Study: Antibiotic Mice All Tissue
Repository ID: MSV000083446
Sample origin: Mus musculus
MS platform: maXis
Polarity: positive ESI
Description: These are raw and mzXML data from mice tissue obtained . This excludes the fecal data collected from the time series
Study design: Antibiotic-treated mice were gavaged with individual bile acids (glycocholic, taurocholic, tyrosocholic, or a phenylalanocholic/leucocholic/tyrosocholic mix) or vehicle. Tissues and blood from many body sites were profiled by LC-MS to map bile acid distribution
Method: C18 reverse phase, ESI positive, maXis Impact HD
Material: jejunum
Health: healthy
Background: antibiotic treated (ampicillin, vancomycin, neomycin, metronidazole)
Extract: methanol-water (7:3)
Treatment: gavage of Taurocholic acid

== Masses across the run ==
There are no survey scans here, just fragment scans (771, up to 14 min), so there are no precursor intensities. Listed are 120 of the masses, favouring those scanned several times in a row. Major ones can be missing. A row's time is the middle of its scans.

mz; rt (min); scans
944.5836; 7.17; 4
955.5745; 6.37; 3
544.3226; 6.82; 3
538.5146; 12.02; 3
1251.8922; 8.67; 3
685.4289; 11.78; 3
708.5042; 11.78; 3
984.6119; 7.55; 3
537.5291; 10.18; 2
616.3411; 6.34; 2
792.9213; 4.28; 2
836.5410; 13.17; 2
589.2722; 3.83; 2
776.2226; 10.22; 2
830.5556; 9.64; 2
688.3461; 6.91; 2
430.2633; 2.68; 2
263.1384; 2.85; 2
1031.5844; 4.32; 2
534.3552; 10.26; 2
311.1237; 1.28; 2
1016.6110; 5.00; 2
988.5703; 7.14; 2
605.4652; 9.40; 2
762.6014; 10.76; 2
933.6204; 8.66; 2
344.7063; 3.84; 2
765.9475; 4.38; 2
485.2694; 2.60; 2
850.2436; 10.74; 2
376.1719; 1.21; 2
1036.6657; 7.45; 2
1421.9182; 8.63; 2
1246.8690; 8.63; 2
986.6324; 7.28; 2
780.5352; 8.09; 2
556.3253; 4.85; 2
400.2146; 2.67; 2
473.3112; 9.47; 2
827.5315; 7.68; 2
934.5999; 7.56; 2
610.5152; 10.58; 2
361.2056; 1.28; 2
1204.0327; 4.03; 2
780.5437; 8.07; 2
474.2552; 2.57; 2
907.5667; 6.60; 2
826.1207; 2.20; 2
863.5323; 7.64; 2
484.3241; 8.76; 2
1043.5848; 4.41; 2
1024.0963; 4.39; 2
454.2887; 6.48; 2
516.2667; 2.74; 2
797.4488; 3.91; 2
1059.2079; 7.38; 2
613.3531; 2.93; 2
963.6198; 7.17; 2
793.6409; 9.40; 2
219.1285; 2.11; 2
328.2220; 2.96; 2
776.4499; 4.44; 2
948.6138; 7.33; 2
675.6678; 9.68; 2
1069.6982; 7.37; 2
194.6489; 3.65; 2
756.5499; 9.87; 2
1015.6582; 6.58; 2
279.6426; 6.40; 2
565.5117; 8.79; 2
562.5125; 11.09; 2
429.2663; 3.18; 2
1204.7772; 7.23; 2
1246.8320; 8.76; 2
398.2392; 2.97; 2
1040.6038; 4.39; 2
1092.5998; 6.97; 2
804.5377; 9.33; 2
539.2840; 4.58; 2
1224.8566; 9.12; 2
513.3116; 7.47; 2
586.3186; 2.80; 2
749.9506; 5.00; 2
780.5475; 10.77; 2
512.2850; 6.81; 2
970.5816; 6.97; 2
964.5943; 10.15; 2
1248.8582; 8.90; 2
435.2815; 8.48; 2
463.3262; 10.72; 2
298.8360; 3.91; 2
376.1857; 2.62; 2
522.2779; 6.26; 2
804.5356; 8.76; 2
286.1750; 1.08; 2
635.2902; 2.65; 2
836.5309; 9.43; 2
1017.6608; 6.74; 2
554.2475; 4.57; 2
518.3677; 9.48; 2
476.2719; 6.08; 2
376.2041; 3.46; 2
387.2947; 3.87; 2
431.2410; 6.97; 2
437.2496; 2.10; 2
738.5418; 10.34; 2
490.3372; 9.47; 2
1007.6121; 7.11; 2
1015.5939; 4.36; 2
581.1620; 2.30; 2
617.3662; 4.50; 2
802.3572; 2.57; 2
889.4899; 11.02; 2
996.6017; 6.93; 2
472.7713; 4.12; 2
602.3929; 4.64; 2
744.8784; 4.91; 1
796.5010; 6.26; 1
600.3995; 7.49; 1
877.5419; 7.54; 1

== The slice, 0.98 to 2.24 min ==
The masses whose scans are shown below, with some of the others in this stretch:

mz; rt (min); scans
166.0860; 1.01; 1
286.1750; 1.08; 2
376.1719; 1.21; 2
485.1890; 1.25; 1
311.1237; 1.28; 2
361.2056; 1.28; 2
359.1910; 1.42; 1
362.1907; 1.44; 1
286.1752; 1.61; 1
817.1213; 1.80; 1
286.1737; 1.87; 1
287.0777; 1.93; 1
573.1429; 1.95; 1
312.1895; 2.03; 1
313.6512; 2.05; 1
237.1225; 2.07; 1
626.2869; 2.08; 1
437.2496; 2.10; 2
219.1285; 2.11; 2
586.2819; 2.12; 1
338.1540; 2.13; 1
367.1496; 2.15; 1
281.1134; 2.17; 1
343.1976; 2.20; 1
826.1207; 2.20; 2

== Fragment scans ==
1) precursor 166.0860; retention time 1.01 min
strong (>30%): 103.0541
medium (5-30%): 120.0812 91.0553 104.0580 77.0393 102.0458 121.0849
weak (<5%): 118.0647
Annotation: Formula C9H11NO2, ion [M+H]+. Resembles Phenylalanine (NC(Cc1ccccc1)C(=O)O) but not peak for peak; possibly an isomer.
Peaks:
  m/z 120.0812 C8H10N+ (loss of CH2O2)
  m/z 118.0647 C8H8N+ (loss of CH4O2)
  m/z 103.0541 C8H7+ (loss of CH5NO2)
  m/z 91.0553 C7H7+ (loss of C2H5NO2)
  m/z 77.0393 C6H5+ (loss of C3H7NO2)

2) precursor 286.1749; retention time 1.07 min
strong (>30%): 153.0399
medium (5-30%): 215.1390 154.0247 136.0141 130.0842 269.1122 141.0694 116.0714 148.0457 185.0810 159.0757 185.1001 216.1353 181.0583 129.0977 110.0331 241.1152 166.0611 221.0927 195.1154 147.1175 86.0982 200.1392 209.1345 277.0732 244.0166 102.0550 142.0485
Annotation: Fragments with one fitting formula: 159.0757 C6H11N2O3+, 116.0714 C5H10NO2+, 102.0550 C4H8NO2+.

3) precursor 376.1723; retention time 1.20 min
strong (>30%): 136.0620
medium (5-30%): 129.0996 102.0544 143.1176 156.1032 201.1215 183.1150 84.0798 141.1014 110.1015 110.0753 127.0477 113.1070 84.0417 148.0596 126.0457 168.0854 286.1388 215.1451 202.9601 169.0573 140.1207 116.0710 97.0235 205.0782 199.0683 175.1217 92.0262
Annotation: Fragments with one fitting formula: 116.0710 C5H10NO2+, 113.1070 C6H13N2+, 102.0544 C4H8NO2+, 84.0798 C5H10N+.

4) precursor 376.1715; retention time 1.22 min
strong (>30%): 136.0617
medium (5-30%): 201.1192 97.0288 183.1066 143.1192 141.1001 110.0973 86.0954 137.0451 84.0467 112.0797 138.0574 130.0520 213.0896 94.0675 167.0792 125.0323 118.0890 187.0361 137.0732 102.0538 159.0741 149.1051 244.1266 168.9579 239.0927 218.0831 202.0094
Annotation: Ion formula probably C15H26N3O8+. The call may need more than this one scan.
Chance of each structure for C15H25N3O8 [M+H]+:
  Val-Glu-Glu, CC(C)C(N)C(=O)NC(CCC(=O)O)C(=O)NC(CCC(=O)O)C(=O)O 0.10
  other 0.90
Peaks:
  m/z 239.0927 C12H15O5+ (loss of C3H11N3O3)
  m/z 213.0896 C14H13O2+
  m/z 202.0094 C5H4N3O6+ (loss of C10H22O2)
  m/z 137.0451 C4H9O5+
  m/z 136.0617 C7H8N2O+•
  m/z 110.0973 C7H12N+
  m/z 102.0538 C4H8NO2+
  m/z 97.0288 C5H5O2+
  m/z 86.0954 C5H12N+

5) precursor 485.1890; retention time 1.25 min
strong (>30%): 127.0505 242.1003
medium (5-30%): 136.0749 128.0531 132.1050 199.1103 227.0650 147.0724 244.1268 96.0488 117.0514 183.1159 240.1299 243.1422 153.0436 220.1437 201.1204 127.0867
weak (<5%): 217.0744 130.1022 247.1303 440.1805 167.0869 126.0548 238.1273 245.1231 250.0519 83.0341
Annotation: Ion formula probably C20H29N4O10+. A better scan would help confirm this.
Peaks:
  m/z 250.0519 C3H12N3O10+
  m/z 245.1231 C9H17N4O4+
  m/z 244.1268 C10H18N3O4+
  m/z 238.1273 C9H20NO6+
  m/z 227.0650 C9H11N2O5+
  m/z 220.1437 C12H18N3O+
  m/z 217.0744 C15H9N2+
  m/z 199.1103 C14H15O+
  m/z 183.1159 C14H15+
  m/z 136.0749 C8H10NO+
  m/z 127.0867 C6H11N2O+
  m/z 127.0505 C5H7N2O2+
  m/z 126.0548 C6H8NO2+

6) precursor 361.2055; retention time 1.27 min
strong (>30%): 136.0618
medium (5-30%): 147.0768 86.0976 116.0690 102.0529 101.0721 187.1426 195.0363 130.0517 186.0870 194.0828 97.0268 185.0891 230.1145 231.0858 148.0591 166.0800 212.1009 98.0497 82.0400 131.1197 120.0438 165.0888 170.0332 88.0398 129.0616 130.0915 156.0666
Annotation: Fragments with one fitting formula: 88.0398 C3H6NO2+.

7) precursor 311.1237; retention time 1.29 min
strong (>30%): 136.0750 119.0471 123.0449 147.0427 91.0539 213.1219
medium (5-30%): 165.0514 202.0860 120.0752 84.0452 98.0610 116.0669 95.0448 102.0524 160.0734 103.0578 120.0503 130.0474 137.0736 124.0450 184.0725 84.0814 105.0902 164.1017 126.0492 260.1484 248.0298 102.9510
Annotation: Likely Glutamyltyrosine, NC(CCC(=O)NC(Cc1ccc(O)cc1)C(=O)O)C(=O)O (C14H18N2O6, [M+H]+). Likely class: Carboxylic acids and derivatives.
Chance of each structure for C14H18N2O6 [M+H]+:
  Glutamyltyrosine, NC(CCC(=O)NC(Cc1ccc(O)cc1)C(=O)O)C(=O)O 0.86
  other 0.14
Peaks:
  m/z 213.1219 C10H17N2O3+ (loss of C4H2O3)
  m/z 202.0860 C12H12NO2+ (loss of C2H7NO4)
  m/z 165.0514 C4H9N2O5+ (loss of C10H10O)
  m/z 147.0427 C9H7O2+ (loss of C5H12N2O4)
  m/z 136.0750 C8H10NO+ tyrosine immonium
  m/z 123.0449 C7H7O2+ (loss of C7H12N2O4)
  m/z 105.0902 C5H13O2+
  m/z 98.0610 C5H8NO+
  m/z 91.0539 C7H7+ benzyl/tropylium
  m/z 84.0814 C5H10N+
  m/z 84.0452 C4H6NO+

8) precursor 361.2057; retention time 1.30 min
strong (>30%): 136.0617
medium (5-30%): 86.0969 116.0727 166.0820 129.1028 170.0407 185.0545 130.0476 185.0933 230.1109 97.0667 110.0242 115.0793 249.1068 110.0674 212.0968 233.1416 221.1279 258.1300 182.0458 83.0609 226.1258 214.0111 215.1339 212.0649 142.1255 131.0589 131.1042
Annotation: Fragments with one fitting formula: 129.1028 C6H13N2O+, 110.0242 C5H4NO2+, 86.0969 C5H12N+, 83.0609 C4H7N2+. Often a marker: 86.0969 (leucine or isoleucine immonium); isomers are possible.

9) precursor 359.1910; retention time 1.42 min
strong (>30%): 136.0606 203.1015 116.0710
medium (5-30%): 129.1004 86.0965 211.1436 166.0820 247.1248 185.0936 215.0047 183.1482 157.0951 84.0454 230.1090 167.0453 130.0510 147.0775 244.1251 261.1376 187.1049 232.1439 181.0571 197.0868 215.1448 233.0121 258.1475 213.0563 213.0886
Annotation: Fragments with one fitting formula: 116.0710 C5H10NO2+, 86.0965 C5H12N+, 84.0454 C4H6NO+. Often a marker: 86.0965 (leucine or isoleucine immonium); isomers are possible.

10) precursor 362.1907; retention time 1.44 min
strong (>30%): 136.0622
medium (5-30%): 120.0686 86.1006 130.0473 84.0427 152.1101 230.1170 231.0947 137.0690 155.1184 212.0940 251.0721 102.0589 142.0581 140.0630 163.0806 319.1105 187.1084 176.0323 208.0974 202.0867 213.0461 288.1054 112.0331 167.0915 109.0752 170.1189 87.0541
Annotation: Ion C15H28N3O7+, likely [M+H]+ of C15H27N3O7; structure open. Likely class: Polypeptides. A better scan would help confirm this.
Peaks:
  m/z 288.1054 C12H18NO7+ (loss of C3H10N2)
  m/z 230.1170 C14H16NO2+
  m/z 202.0867 C12H12NO2+
  m/z 187.1084 C8H15N2O3+ (loss of C7H13NO4)
  m/z 167.0915 C6H15O5+ (loss of C9H13N3O2)
  m/z 155.1184 C8H15N2O+
  m/z 136.0622 C7H8N2O+•
  m/z 120.0686 C7H8N2+•
  m/z 109.0752 C6H9N2+
  m/z 87.0541 C3H7N2O+

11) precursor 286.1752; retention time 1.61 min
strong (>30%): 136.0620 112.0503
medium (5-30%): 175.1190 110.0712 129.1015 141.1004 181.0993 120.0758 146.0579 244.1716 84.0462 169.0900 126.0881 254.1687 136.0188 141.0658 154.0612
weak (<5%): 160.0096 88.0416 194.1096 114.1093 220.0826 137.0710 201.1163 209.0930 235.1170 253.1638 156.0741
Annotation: Formula candidates: C13H24N3O4+ 0.19.

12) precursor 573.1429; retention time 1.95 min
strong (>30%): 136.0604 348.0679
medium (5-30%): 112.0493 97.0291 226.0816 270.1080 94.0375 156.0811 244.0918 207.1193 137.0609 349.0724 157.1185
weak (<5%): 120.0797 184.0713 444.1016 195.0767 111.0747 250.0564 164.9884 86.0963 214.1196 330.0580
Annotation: Likely CpA, Nc1ccn(C2OC(CO)C(OP(=O)(O)OCC3OC(n4cnc5c(N)ncnc54)C(O)C3O)C2O)c(=O)n1 or a close isomer (C19H25N8O11P, [M+H]+).
Chance of each structure for C19H25N8O11P [M+H]+:
  CpA, Nc1ccn(C2OC(CO)C(OP(=O)(O)OCC3OC(n4cnc5c(N)ncnc54)C(O)C3O)C2O)c(=O)n1 0.09
  Nc1ccn(C2OC(COP(=O)(O)OC3C(CO)OC(n4cnc5c(N)ncnc54)C3O)C(O)C2O)c(=O)n1 0.09
  Nc1ccn(C2OC(CO)C(O)C2OP(=O)(O)OCC2OC(n3cnc4c(N)ncnc43)C(O)C2O)c(=O)n1 0.07
  Nc1ccn(C2OC(COP(=O)(O)OC3C(O)C(CO)OC3n3cnc4c(N)ncnc43)C(O)C2O)c(=O)n1 0.03
  other 0.72
Peaks:
  m/z 444.1016 C14H19N7O8P+ (loss of C5H7NO3)
  m/z 156.0811 C11H10N+
  m/z 120.0797 C8H10N+
  m/z 112.0493 C4H6N3O+
  m/z 97.0291 C5H5O2+
  m/z 86.0963 C5H12N+

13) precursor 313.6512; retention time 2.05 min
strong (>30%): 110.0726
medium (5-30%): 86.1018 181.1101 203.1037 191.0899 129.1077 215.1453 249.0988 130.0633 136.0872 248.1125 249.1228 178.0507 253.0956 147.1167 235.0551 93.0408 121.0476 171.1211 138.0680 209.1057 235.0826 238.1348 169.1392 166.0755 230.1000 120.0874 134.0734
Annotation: Unknown.

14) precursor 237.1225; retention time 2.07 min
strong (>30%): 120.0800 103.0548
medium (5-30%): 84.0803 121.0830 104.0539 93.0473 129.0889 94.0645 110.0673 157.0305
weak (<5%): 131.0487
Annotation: Ion C12H17N2O3+, likely [M+H]+ of C12H16N2O3; structure open. Likely class: Carboxylic acids and derivatives.
Peaks:
  m/z 131.0487 C9H7O+ (loss of C3H10N2O2)
  m/z 120.0800 C8H10N+ (loss of C4H7NO3)
  m/z 103.0548 C8H7+ (loss of C4H10N2O3)
  m/z 94.0645 C6H8N+ (loss of C6H9NO3)
  m/z 84.0803 C5H10N+ (loss of C7H7NO3)

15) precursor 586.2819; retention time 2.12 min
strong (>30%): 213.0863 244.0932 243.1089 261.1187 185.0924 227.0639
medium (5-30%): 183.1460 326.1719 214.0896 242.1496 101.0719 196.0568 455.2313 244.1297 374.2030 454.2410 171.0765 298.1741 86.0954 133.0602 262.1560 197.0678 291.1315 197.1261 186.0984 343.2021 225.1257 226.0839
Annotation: Ion C24H40N7O10+, likely [M+H]+ of C24H39N7O10; structure open. Likely class: Polypeptides.
Chance of each structure for C24H39N7O10 [M+H]+:
  CC(C)CC(NC(=O)C1CCCN1C(=O)C(N)CC(=O)O)C(=O)NC(CCC(N)=O)C(=O)NC(CC(N)=O)C(=O)O (in silico) 0.12
  other 0.88
Peaks:
  m/z 455.2313 C17H35N4O10+ (loss of C7H5N3)
  m/z 454.2410 C19H32N7O6+ (loss of C5H8O4)
  m/z 343.2021 C20H27N2O3+
  m/z 261.1187 C9H17N4O5+
  m/z 243.1089 C9H15N4O4+
  m/z 242.1496 C11H20N3O3+
  m/z 226.0839 C10H8N7+
  m/z 197.1261 C8H15N5O+•
  m/z 185.0924 C8H13N2O3+
  m/z 171.0765 C7H11N2O3+
  m/z 133.0602 C4H9N2O3+
  m/z 101.0719 C4H9N2O+
  m/z 86.0954 C5H12N+

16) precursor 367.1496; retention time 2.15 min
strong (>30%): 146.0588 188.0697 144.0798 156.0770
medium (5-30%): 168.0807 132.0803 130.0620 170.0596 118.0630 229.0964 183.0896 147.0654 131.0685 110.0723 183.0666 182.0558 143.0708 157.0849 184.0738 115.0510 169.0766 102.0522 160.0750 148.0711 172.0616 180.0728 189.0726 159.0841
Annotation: Likely 1-beta-D-Glucopyranosyl-L-tryptophan, NC(Cc1cn(C2OC(CO)C(O)C(O)C2O)c2ccccc12)C(=O)O or a close isomer (C17H22N2O7, [M+H]+). Likely class: Nucleoside and nucleotide analogues.
Chance of each structure for C17H22N2O7 [M+H]+:
  1-beta-D-Glucopyranosyl-L-tryptophan, NC(Cc1cn(C2OC(CO)C(O)C(O)C2O)c2ccccc12)C(=O)O 0.33
  Tryptophan 2-C-mannoside, NC(Cc1c(C2OC(CO)C(O)C(O)C2O)[nH]c2ccccc12)C(=O)O 0.25
  NC(Cc1c[nH]c2ccccc12)C(=O)OC1C(O)OC(CO)C(O)C1O 0.05
  O=C(O)C(Cc1c[nH]c2ccccc12)NC1OC(CO)C(O)C(O)C1O 0.03
  other 0.34
Peaks:
  m/z 229.0964 C13H13N2O2+ (loss of C4H10O5)
  m/z 188.0697 C11H10NO2+ (loss of C6H13NO5)
  m/z 183.0896 C9H13NO3+•
  m/z 183.0666 C12H9NO+•
  m/z 182.0558 C9H10O4+•
  m/z 170.0596 C11H8NO+ (loss of C6H15NO6)
  m/z 169.0766 C11H9N2+ (loss of C6H14O7)
  m/z 168.0807 C12H10N+ (loss of C5H13NO7)
  m/z 160.0750 C10H10NO+
  m/z 157.0849 C8H13O3+
  m/z 147.0654 C6H11O4+
  m/z 146.0588 C9H8NO+
  m/z 144.0798 C10H10N+
  m/z 143.0708 C7H11O3+
  m/z 132.0803 C9H10N+
  m/z 115.0510 C4H7N2O2+

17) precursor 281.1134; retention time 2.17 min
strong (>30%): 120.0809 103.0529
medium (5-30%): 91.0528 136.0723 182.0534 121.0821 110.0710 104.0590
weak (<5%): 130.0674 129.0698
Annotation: Ion C13H17N2O5+, likely [M+H]+ of C13H16N2O5; structure open. Likely class: Carboxylic acids and derivatives.
Chance of each structure for C13H16N2O5 [M+H]+:
  H-phe-asp-oh, NC(Cc1ccccc1)C(=O)NC(CC(=O)O)C(=O)O 0.23
  Asp-Phe, NC(CC(=O)O)C(=O)NC(Cc1ccccc1)C(=O)O 0.04
  CC(NC(=O)NC(Cc1ccccc1)C(=O)O)C(=O)O (in silico) 0.03
  other 0.70
Peaks:
  m/z 129.0698 C10H9+ (loss of C3H8N2O5)
  m/z 120.0809 C8H10N+ (loss of C5H7NO5)
  m/z 103.0529 C8H7+ (loss of C5H10N2O5)
  m/z 91.0528 C7H7+ (loss of C6H10N2O5)

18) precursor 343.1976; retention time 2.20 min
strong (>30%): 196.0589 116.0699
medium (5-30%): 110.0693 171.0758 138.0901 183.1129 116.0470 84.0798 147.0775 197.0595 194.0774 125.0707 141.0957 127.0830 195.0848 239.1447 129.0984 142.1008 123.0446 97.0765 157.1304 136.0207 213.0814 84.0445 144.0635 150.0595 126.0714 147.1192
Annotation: Fragments with one fitting formula: 123.0446 C7H7O2+, 116.0699 C5H10NO2+, 97.0765 C5H9N2+, 84.0798 C5H10N+, 84.0445 C4H6NO+.

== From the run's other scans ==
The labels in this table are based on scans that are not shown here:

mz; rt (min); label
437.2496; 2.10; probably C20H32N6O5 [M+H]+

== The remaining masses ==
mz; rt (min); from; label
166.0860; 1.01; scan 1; tentatively Phenylalanine or an isomer, C9H11NO2 [M+H]+
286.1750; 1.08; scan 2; unassigned
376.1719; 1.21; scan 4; tentatively C15H26N3O8+
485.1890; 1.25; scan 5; tentatively C20H29N4O10+
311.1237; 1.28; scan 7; likely Glutamyltyrosine, C14H18N2O6 [M+H]+
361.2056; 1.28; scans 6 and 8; unassigned
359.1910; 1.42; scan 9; unassigned
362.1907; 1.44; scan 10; probably C15H27N3O7 [M+H]+
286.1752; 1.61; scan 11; unassigned
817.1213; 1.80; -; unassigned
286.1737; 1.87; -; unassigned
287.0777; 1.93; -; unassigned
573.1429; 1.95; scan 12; likely CpA or an isomer, C19H25N8O11P [M+H]+
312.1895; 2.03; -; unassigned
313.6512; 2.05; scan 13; unassigned
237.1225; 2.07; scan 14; probably C12H16N2O3 [M+H]+
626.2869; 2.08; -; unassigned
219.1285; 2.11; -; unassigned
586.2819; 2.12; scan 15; probably C24H39N7O10 [M+H]+
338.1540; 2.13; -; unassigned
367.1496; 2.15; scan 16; likely 1-beta-D-Glucopyranosyl-L-tryptophan or an isomer, C17H22N2O7 [M+H]+
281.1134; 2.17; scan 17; probably C13H16N2O5 [M+H]+
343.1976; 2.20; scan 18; unassigned
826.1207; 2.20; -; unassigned